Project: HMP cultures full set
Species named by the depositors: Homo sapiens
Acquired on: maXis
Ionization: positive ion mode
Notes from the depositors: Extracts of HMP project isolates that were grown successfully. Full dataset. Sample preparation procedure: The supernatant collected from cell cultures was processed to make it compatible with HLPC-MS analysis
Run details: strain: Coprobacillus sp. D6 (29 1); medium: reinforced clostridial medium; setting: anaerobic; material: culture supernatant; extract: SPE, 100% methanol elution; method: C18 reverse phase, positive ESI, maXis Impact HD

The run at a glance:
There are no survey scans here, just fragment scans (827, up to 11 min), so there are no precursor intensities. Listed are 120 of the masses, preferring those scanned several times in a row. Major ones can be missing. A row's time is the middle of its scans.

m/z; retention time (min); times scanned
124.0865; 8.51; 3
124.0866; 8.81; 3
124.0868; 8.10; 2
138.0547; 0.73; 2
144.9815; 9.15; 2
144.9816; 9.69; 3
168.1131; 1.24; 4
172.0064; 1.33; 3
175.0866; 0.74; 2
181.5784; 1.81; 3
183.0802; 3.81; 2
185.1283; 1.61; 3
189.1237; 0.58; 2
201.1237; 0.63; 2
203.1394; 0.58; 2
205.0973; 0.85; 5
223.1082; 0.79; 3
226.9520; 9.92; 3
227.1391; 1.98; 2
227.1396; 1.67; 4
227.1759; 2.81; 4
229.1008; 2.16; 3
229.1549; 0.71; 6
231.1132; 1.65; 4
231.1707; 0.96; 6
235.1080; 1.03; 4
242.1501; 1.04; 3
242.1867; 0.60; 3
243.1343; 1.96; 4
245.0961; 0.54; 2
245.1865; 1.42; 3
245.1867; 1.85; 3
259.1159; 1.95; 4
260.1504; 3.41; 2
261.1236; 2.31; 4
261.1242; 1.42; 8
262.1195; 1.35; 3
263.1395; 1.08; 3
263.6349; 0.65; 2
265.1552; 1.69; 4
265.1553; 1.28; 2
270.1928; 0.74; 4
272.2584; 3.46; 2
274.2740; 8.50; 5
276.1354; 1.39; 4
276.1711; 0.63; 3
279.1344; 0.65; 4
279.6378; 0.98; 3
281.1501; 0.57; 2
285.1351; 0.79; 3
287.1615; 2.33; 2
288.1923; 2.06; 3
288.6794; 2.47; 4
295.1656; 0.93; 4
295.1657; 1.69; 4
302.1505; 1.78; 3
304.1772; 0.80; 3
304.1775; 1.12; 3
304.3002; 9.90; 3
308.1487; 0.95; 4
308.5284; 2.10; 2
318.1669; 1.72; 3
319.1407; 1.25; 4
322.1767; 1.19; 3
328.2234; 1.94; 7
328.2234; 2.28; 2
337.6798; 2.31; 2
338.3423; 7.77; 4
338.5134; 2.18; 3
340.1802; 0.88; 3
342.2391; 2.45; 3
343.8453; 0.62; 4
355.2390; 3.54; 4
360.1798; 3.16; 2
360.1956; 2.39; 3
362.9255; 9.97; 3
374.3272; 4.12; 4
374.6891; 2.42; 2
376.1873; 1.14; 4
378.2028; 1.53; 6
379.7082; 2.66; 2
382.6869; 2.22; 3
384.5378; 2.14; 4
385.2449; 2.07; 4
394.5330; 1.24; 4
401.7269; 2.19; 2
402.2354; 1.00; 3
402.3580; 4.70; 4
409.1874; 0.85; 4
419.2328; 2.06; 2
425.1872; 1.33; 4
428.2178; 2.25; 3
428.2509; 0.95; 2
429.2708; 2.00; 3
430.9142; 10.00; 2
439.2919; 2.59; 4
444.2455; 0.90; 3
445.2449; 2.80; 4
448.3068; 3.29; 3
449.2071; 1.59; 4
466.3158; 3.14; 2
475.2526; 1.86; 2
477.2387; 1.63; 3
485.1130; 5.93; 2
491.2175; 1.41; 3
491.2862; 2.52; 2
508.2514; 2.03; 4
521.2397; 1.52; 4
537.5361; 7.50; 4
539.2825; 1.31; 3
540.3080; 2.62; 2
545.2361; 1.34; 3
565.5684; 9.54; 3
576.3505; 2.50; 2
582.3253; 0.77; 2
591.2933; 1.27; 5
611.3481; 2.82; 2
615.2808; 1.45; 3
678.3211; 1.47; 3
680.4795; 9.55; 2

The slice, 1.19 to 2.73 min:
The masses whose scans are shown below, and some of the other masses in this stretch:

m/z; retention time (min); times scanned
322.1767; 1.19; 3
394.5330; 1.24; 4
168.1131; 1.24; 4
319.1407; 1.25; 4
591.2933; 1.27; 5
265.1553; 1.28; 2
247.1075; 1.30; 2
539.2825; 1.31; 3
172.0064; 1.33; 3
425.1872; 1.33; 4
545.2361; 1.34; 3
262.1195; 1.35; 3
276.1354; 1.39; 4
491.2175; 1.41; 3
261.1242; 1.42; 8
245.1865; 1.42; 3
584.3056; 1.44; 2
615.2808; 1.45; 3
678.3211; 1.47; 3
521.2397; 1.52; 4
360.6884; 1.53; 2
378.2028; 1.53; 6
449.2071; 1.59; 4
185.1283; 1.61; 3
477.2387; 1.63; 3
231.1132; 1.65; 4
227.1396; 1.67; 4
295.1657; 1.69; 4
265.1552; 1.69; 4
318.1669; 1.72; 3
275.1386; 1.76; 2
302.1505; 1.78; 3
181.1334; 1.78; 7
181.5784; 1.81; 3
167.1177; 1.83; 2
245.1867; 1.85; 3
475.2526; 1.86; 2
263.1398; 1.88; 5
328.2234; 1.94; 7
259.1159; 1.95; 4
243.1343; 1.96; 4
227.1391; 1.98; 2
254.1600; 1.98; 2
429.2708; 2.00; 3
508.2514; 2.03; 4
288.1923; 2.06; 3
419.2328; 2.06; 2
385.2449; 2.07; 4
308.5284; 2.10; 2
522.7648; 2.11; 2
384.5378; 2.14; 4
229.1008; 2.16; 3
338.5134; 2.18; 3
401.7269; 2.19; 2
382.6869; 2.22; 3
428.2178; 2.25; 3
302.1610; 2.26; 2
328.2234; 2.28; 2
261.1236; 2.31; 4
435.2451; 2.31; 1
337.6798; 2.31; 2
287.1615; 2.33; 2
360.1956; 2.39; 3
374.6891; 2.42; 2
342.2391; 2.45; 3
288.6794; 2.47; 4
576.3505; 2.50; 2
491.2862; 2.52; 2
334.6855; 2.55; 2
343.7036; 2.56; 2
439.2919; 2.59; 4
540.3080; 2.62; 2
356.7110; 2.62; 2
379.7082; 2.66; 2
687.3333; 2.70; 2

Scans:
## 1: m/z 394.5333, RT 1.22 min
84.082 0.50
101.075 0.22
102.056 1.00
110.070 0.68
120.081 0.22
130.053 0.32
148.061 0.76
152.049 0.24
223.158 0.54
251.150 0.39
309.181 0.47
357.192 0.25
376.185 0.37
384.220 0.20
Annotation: Fragments with one fitting formula: 102.056 C4H8NO2+, 84.082 C5H10N+.

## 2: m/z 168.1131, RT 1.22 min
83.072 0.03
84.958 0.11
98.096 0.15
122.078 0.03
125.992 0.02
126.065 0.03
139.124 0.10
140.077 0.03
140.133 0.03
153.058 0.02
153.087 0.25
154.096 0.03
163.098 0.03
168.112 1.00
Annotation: The ion is C8H14N3O+. A better scan would help confirm this.

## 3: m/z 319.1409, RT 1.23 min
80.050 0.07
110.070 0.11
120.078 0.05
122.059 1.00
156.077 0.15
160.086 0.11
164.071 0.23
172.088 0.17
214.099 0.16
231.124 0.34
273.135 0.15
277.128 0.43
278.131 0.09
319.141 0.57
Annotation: Likely formula C15H18N4O4 ([M+H]+, ion C15H19N4O4+). Class: Carboxylic acids and derivatives.
Ranked candidates for C15H18N4O4 [M+H]+: CC(=O)c1cccn1CCC(=O)NC(Cc1cnc[nH]1)C(=O)O (in silico): 0.17; not listed: 0.83
Assigned peaks: 319.141 C15H19N4O4+ (precursor); 277.128 C13H17N4O3+ loss of C2H2O; 273.135 C14H17N4O2+ loss of CH2O2; 231.124 C12H15N4O+ loss of C3H4O3; 164.071 C9H10NO2+; 160.086 C9H10N3+; 122.059 C7H8NO+; 110.070 C5H8N3+; 80.050 C5H6N+

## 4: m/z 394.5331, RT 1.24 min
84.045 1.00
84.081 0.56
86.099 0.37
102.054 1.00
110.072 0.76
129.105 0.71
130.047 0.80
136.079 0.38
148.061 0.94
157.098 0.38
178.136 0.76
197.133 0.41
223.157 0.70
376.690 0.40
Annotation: Fragments with one fitting formula: 102.054 C4H8NO2+, 84.081 C5H10N+, 84.045 C4H6NO+.

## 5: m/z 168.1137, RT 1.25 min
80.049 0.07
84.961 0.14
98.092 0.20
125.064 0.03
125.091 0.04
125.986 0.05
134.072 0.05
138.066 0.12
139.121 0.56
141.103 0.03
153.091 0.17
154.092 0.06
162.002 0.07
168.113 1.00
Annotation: Tentative composition C8H14N3O+. A better scan would help confirm this.

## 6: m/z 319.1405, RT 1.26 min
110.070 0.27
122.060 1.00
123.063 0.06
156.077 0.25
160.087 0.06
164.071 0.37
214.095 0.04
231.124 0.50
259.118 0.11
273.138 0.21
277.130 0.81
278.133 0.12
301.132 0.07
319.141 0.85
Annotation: Likely formula C15H18N4O4 ([M+H]+, ion C15H19N4O4+).
Ranked candidates for C15H18N4O4 [M+H]+: CC(=O)c1cccn1CCC(=O)NC(Cc1cnc[nH]1)C(=O)O (in silico): 0.17; not listed: 0.83
Assigned peaks: 319.141 C15H19N4O4+ (precursor); 259.118 C13H15N4O2+ loss of C2H4O2; 231.124 C12H15N4O+ loss of C3H4O3; 164.071 C9H10NO2+; 160.087 C9H10N3+; 156.077 C6H10N3O2+; 122.060 C7H8NO+; 110.070 C5H8N3+

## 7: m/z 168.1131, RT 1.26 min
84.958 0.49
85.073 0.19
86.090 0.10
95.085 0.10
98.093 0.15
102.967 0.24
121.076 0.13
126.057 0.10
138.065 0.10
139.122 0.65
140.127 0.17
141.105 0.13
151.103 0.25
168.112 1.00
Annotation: The ion is C8H14N3O+. A better scan would help confirm this. Much of the strong signal is not assigned to this ion.

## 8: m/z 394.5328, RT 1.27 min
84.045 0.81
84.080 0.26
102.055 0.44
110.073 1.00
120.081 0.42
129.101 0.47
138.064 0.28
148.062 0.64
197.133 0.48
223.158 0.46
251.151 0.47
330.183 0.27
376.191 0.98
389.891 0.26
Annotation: Fragments with one fitting formula: 102.055 C4H8NO2+, 84.080 C5H10N+, 84.045 C4H6NO+.

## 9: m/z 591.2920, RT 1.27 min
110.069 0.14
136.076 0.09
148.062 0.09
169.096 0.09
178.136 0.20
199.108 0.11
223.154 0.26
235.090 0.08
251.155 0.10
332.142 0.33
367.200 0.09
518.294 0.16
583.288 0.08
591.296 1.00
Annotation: No annotation.

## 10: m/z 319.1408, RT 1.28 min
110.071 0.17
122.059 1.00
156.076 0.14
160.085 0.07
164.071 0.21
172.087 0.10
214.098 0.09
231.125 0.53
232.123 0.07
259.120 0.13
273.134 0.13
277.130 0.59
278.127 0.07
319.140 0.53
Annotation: Likely formula C15H18N4O4 ([M+H]+, ion C15H19N4O4+). Class: Carboxylic acids and derivatives.
Ranked candidates for C15H18N4O4 [M+H]+: CC(=O)c1cccn1CCC(=O)NC(Cc1cnc[nH]1)C(=O)O (in silico): 0.17; not listed: 0.83
Assigned peaks: 319.140 C15H19N4O4+ (precursor); 277.130 C13H17N4O3+ loss of C2H2O; 273.134 C14H17N4O2+ loss of CH2O2; 214.098 C12H12N3O+; 172.087 C10H10N3+; 164.071 C9H10NO2+; 160.085 C9H10N3+; 156.076 C6H10N3O2+; 122.059 C7H8NO+; 110.071 C5H8N3+

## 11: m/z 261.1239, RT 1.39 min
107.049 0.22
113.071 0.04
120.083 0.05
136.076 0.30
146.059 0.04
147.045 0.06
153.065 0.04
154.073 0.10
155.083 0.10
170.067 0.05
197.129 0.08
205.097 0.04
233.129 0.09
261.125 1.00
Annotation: cyclo(tyrosyl-prolyl), O=C1NC(Cc2ccc(O)cc2)C(=O)N2CCCC12 or a close isomer (C14H16N2O3, [M+H]+). Class: Carboxylic acids and derivatives.
Assigned peaks: 261.125 C14H17N2O3+ (precursor); 233.129 C13H17N2O2+ loss of CO; 205.097 C11H13N2O2+ loss of C3H4O; 170.067 C7H10N2O3+•; 154.073 C7H10N2O2+•; 153.065 C7H9N2O2+; 147.045 C9H7O2+; 146.059 C9H8NO+; 136.076 C8H10NO+; 113.071 C5H9N2O+; 107.049 C7H7O+

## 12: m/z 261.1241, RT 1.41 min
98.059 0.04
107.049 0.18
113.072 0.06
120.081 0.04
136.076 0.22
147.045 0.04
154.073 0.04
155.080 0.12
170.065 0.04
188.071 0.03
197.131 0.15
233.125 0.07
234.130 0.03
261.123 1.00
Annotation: cyclo(tyrosyl-prolyl), O=C1NC(Cc2ccc(O)cc2)C(=O)N2CCCC12 or a close isomer (C14H16N2O3, [M+H]+).
Assigned peaks: 261.123 C14H17N2O3+ (precursor); 188.071 C11H10NO2+ loss of C3H7NO; 155.080 C7H11N2O2+; 154.073 C7H10N2O2+•; 147.045 C9H7O2+; 136.076 C8H10NO+; 113.072 C5H9N2O+; 107.049 C7H7O+; 98.059 C5H8NO+

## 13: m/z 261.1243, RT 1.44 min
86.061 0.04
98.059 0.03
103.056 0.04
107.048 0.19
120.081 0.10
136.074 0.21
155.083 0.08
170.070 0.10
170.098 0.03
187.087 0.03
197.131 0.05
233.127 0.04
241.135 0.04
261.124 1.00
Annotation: The ion is C14H17N2O3+. Class: Carboxylic acids and derivatives. Possibly formed in the source.
Assigned peaks: 261.124 C14H17N2O3+ (precursor); 233.127 C13H17N2O2+ loss of CO; 187.087 C11H11N2O+ loss of C3H6O2; 136.074 C8H10NO+; 107.048 C7H7O+; 98.059 C5H8NO+; 86.061 C4H8NO+

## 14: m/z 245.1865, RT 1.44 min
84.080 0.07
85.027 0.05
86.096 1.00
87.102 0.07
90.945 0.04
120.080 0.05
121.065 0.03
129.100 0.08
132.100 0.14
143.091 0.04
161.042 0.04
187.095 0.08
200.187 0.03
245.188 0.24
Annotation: Likely formula C12H24N2O3 ([M+H]+, ion C12H25N2O3+). Class: Carboxylic acids and derivatives.
Ranked candidates for C12H24N2O3 [M+H]+: Leucylleucine, CC(C)CC(N)C(=O)NC(CC(C)C)C(=O)O: 0.10; H-Leu-Ile-OH, CCC(C)C(NC(=O)C(N)CC(C)C)C(=O)O: 0.07; H-Ile-Leu-OH, CCC(C)C(N)C(=O)NC(CC(C)C)C(=O)O: 0.03; not listed: 0.80
Assigned peaks: 245.188 C12H25N2O3+ (precursor); 86.096 C5H12N+; 84.080 C5H10N+

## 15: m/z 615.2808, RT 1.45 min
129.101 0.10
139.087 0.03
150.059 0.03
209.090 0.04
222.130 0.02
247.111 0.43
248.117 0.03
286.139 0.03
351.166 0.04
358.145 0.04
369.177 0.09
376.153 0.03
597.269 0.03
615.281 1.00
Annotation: Likely formula C26H42N6O9S ([M+H]+, ion C26H43N6O9S+). Class: Polypeptides.
Ranked candidates for C26H42N6O9S [M+H]+: CSCCC(NC(=O)C1CCCN1C(=O)C(CCC(=O)O)NC(=O)C(CCCCN)NC(=O)C1CCC(=O)N1)C(=O)O (in silico): 0.23; not listed: 0.77
Assigned peaks: 615.281 C26H43N6O9S+ (precursor); 597.269 C26H41N6O8S+ loss of H2O; 222.130 C13H20NS+; 150.059 C5H12NO2S+; 139.087 C7H11N2O+; 129.101 C6H13N2O+

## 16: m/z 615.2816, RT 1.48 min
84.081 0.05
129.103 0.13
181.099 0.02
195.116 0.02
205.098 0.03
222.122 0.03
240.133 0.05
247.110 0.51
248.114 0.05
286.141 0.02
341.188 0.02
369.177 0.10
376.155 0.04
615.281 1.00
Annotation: Likely formula C26H42N6O9S ([M+H]+, ion C26H43N6O9S+). Class: Polypeptides.
Ranked candidates for C26H42N6O9S [M+H]+: CSCCC(NC(=O)C1CCCN1C(=O)C(CCC(=O)O)NC(=O)C(CCCCN)NC(=O)C1CCC(=O)N1)C(=O)O (in silico): 0.23; not listed: 0.77
Assigned peaks: 615.281 C26H43N6O9S+ (precursor); 240.133 C11H18N3O3+; 222.122 C11H16N3O2+; 129.103 C6H13N2O+; 84.081 C5H10N+

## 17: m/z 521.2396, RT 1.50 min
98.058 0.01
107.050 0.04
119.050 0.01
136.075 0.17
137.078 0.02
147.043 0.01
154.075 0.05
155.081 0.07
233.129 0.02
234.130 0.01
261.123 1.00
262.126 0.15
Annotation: The ion is C28H33N4O6+. Class: Carboxylic acids and derivatives.
Assigned peaks: 261.123 C14H17N2O3+; 155.081 C7H11N2O2+; 136.075 C8H10NO+

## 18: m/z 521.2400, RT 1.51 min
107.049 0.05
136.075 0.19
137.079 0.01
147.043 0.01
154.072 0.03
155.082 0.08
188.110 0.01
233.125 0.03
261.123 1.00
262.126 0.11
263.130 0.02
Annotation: The ion is C28H33N4O6+. Class: Carboxylic acids and derivatives.
Assigned peaks: 261.123 C14H17N2O3+; 155.082 C7H11N2O2+; 136.075 C8H10NO+; 107.049 C7H7O+

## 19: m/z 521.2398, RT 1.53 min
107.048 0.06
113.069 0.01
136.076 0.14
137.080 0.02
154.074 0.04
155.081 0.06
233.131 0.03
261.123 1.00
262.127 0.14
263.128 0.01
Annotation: The ion is C28H33N4O6+. Class: Carboxylic acids and derivatives.
Assigned peaks: 261.123 C14H17N2O3+; 155.081 C7H11N2O2+; 136.076 C8H10NO+

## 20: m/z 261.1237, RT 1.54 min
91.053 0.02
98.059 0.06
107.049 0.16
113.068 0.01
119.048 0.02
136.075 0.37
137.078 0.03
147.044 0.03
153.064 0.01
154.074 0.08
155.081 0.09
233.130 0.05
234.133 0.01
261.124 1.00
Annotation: C14H16N2O3, [M+H]+: cyclo(tyrosyl-prolyl) or an isomer (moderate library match). C(c1ccc(O)cc1)C1N=C(O)C2CCCN2C1=O.
Assigned peaks: 261.124 C14H17N2O3+ (precursor); 233.130 C13H17N2O2+ loss of CO; 155.081 C7H11N2O2+; 154.074 C7H10N2O2+•; 153.064 C7H9N2O2+; 147.044 C9H7O2+; 136.075 C8H10NO+; 119.048 C8H7O+; 107.049 C7H7O+; 98.059 C5H8NO+; 91.053 C7H7+

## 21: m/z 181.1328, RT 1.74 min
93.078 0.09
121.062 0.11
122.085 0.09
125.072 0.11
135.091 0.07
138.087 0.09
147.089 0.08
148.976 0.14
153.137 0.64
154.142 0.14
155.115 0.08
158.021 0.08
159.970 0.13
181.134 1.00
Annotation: Tentative composition C10H17N2O+.

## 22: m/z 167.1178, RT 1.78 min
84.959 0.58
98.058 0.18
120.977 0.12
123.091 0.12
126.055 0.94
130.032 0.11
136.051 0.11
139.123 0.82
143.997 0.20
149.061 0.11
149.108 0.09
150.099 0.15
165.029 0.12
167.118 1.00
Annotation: Tentative composition C9H15N2O+. A better scan would help confirm this. Much of the strong signal is not assigned to this ion.

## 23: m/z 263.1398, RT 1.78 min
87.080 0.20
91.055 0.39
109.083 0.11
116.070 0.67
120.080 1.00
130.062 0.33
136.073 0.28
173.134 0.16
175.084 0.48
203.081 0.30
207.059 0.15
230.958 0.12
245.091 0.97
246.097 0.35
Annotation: Tentative composition C14H19N2O3+.

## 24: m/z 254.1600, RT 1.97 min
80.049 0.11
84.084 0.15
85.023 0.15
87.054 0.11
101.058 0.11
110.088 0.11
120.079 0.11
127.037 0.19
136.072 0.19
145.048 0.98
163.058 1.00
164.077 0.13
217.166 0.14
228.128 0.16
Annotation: Fragments with one fitting formula: 87.054 C3H7N2O+.

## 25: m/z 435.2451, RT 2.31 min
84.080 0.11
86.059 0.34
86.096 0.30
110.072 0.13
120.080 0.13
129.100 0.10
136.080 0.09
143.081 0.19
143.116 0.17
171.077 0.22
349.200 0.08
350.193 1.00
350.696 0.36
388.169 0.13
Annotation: Fragments with one fitting formula: 86.096 C5H12N+, 86.059 C4H8NO+, 84.080 C5H10N+.

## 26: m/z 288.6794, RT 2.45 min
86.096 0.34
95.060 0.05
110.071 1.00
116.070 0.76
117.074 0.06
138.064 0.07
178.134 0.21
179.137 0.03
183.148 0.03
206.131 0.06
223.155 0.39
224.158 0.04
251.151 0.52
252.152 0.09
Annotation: Fragments with one fitting formula: 86.096 C5H12N+.

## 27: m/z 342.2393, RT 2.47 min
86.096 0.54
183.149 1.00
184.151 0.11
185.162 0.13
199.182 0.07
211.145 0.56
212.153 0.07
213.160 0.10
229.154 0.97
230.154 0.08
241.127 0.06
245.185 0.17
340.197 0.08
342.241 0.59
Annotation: [M+H]+ of C17H31N3O4; a weak lead is diprotin A, CCC(C)C(N)C(=O)N1CCCC1C(=O)NC(C(=O)O)C(C)CC or something close to it. Class: Carboxylic acids and derivatives.
Ranked candidates for C17H31N3O4 [M+H]+: diprotin A, CCC(C)C(N)C(=O)N1CCCC1C(=O)NC(C(=O)O)C(C)CC: 0.15; not listed: 0.85
Assigned peaks: 342.241 C17H32N3O4+ (precursor); 245.185 C12H25N2O3+ loss of C5H7NO; 230.154 C15H20NO+; 229.154 C11H21N2O3+; 213.160 C11H21N2O2+; 211.145 C11H19N2O2+; 183.149 C10H19N2O+; 86.096 C5H12N+

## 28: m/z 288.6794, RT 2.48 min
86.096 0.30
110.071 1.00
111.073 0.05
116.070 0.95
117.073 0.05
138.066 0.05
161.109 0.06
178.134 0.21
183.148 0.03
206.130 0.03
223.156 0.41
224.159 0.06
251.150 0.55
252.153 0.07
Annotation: Fragments with one fitting formula: 86.096 C5H12N+.

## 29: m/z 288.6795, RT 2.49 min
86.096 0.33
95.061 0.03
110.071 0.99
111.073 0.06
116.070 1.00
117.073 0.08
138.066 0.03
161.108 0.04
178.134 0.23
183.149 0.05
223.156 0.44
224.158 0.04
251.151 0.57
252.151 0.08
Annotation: Fragments with one fitting formula: 86.096 C5H12N+.

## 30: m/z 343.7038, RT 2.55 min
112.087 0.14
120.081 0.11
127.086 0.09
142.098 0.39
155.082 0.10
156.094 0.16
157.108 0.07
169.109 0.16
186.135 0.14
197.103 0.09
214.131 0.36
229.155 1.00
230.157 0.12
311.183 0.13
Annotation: Unassigned.

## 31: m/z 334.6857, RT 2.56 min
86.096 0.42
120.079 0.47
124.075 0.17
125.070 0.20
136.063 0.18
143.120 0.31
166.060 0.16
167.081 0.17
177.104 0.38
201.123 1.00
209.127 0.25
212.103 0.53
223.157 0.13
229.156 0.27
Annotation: Fragments with one fitting formula: 86.096 C5H12N+.

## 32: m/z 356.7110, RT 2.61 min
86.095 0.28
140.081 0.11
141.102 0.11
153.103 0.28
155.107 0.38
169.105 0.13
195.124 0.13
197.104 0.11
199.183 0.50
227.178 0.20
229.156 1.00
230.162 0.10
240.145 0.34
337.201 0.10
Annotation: Fragments with one fitting formula: 155.107 C9H15O2+, 153.103 C8H13N2O+, 86.095 C5H12N+.

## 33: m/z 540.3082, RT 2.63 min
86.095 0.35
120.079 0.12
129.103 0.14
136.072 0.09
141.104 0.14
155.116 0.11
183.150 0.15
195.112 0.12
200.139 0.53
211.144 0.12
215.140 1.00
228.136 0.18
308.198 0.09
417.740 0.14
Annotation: Fragments with one fitting formula: 129.103 C6H13N2O+, 86.095 C5H12N+.

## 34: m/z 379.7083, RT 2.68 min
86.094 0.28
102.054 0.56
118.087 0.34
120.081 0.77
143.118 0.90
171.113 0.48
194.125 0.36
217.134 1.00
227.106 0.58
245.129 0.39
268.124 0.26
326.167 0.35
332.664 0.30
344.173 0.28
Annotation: Fragments with one fitting formula: 143.118 C7H15N2O+, 118.087 C5H12NO2+, 102.054 C4H8NO2+.

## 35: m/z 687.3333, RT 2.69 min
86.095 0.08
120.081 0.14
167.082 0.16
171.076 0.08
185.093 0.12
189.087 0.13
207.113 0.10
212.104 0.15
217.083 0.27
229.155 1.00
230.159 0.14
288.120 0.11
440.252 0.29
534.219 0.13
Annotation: Fragments with one fitting formula: 86.095 C5H12N+.

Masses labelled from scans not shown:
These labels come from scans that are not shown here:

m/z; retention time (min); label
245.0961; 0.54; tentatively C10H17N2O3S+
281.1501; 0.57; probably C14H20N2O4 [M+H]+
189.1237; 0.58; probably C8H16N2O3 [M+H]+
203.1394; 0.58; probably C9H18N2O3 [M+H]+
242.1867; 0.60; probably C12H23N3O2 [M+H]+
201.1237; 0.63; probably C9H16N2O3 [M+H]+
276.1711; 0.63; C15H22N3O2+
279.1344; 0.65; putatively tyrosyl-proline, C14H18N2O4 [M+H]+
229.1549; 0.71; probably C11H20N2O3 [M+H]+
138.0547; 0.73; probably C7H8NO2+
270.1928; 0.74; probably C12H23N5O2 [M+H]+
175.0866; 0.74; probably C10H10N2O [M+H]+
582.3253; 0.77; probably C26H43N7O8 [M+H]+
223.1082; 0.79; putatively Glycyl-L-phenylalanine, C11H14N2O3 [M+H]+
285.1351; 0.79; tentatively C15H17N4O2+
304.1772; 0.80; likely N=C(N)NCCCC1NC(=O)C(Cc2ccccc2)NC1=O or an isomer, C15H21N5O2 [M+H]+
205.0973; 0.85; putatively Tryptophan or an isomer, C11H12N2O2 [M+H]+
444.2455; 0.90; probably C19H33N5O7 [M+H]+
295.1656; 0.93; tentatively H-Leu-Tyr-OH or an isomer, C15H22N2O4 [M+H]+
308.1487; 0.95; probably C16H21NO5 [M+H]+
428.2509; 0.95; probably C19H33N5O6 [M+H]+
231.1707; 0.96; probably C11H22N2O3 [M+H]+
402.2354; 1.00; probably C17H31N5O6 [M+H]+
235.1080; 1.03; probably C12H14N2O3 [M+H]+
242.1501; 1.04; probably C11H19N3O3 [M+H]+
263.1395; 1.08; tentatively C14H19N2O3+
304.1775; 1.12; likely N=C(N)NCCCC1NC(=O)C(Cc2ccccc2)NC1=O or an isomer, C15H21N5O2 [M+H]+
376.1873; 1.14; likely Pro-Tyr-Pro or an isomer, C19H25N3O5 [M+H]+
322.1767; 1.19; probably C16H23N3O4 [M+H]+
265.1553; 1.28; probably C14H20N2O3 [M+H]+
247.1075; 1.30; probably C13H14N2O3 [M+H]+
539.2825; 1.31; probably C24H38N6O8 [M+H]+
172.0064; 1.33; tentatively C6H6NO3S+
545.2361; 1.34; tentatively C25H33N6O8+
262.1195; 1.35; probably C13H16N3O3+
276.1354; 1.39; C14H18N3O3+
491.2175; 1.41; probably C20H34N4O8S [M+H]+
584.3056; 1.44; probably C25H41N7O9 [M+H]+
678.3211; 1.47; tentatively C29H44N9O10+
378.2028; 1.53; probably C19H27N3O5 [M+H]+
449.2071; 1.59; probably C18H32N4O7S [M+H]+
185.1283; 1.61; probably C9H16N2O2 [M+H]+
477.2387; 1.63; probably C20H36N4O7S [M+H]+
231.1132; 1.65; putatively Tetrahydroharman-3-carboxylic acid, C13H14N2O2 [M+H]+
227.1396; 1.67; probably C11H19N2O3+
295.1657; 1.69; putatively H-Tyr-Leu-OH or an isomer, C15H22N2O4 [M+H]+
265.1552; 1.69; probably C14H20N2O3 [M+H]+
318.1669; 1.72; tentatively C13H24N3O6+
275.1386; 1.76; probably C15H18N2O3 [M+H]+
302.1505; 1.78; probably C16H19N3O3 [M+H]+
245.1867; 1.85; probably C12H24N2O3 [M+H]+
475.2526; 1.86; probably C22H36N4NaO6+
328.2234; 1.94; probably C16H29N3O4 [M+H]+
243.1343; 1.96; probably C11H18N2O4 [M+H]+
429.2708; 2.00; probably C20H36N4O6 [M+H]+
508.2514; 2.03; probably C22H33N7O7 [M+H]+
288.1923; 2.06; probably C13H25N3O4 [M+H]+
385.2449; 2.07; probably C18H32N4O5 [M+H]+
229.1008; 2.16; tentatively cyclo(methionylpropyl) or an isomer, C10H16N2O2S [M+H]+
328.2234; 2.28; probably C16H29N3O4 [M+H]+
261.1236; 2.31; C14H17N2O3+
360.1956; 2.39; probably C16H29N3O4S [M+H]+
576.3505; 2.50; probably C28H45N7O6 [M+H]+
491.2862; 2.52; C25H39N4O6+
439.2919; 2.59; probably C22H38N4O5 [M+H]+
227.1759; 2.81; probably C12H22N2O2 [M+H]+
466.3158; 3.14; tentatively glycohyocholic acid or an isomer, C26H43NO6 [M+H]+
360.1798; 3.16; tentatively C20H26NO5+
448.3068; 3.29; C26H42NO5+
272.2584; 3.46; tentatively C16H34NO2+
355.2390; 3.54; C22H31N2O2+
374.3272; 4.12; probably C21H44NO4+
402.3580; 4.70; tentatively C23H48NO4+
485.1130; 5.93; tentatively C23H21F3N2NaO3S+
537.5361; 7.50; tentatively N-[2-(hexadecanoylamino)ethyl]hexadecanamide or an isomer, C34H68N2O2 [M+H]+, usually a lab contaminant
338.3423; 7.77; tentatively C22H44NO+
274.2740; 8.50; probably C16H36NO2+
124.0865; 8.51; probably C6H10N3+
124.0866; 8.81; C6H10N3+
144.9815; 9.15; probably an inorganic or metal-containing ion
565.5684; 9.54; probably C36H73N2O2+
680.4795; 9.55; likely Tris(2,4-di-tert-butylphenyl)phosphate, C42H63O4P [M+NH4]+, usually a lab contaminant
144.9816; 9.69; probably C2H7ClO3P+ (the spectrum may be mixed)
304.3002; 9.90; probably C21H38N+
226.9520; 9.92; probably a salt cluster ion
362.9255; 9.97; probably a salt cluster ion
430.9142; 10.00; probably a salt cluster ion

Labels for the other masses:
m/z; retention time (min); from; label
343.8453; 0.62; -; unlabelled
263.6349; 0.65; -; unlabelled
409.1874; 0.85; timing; probably [2M+H]+ of the molecule that gives 205.0973 (putatively Tryptophan or an isomer)
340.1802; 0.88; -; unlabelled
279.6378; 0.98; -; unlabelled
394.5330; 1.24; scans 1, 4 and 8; unlabelled
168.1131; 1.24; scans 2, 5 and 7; probably C8H14N3O+
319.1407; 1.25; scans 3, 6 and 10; probably C15H18N4O4 [M+H]+
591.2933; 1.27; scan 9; unlabelled
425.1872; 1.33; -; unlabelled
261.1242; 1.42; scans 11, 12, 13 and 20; cyclo(tyrosyl-prolyl) or an isomer, C14H16N2O3 [M+H]+
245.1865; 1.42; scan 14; probably C12H24N2O3 [M+H]+
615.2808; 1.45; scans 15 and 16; probably C26H42N6O9S [M+H]+
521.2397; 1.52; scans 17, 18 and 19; C28H33N4O6+
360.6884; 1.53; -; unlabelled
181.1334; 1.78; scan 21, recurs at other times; tentatively C10H17N2O+ (perhaps background, or a peak's tail)
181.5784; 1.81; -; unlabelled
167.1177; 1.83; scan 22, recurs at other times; tentatively C9H15N2O+ (the spectrum may be mixed) (perhaps background, or a peak's tail)
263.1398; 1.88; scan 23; tentatively C14H19N2O3+
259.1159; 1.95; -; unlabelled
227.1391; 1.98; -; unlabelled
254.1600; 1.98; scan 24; unlabelled
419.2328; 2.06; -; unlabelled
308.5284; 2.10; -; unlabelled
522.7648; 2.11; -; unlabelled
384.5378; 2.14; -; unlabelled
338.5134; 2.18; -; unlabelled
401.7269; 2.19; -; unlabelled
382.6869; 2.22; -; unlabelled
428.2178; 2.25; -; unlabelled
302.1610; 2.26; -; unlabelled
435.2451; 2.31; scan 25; unlabelled
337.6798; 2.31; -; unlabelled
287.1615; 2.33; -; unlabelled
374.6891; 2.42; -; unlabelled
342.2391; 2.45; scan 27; tentatively diprotin A or an isomer, C17H31N3O4 [M+H]+
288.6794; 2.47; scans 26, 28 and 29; unlabelled
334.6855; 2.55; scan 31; unlabelled
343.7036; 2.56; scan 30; unlabelled
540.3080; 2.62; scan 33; unlabelled
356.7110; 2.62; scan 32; unlabelled
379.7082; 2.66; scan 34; unlabelled
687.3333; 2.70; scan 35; unlabelled
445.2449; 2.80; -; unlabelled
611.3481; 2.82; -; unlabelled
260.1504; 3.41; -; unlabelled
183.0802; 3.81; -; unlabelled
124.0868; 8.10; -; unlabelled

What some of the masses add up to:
- At 0.85 min, 2 masses probably come from one molecule, putatively Tryptophan or an isomer (C11H12N2O2): 205.0973 [M+H]+ and 409.1874 [2M+H]+.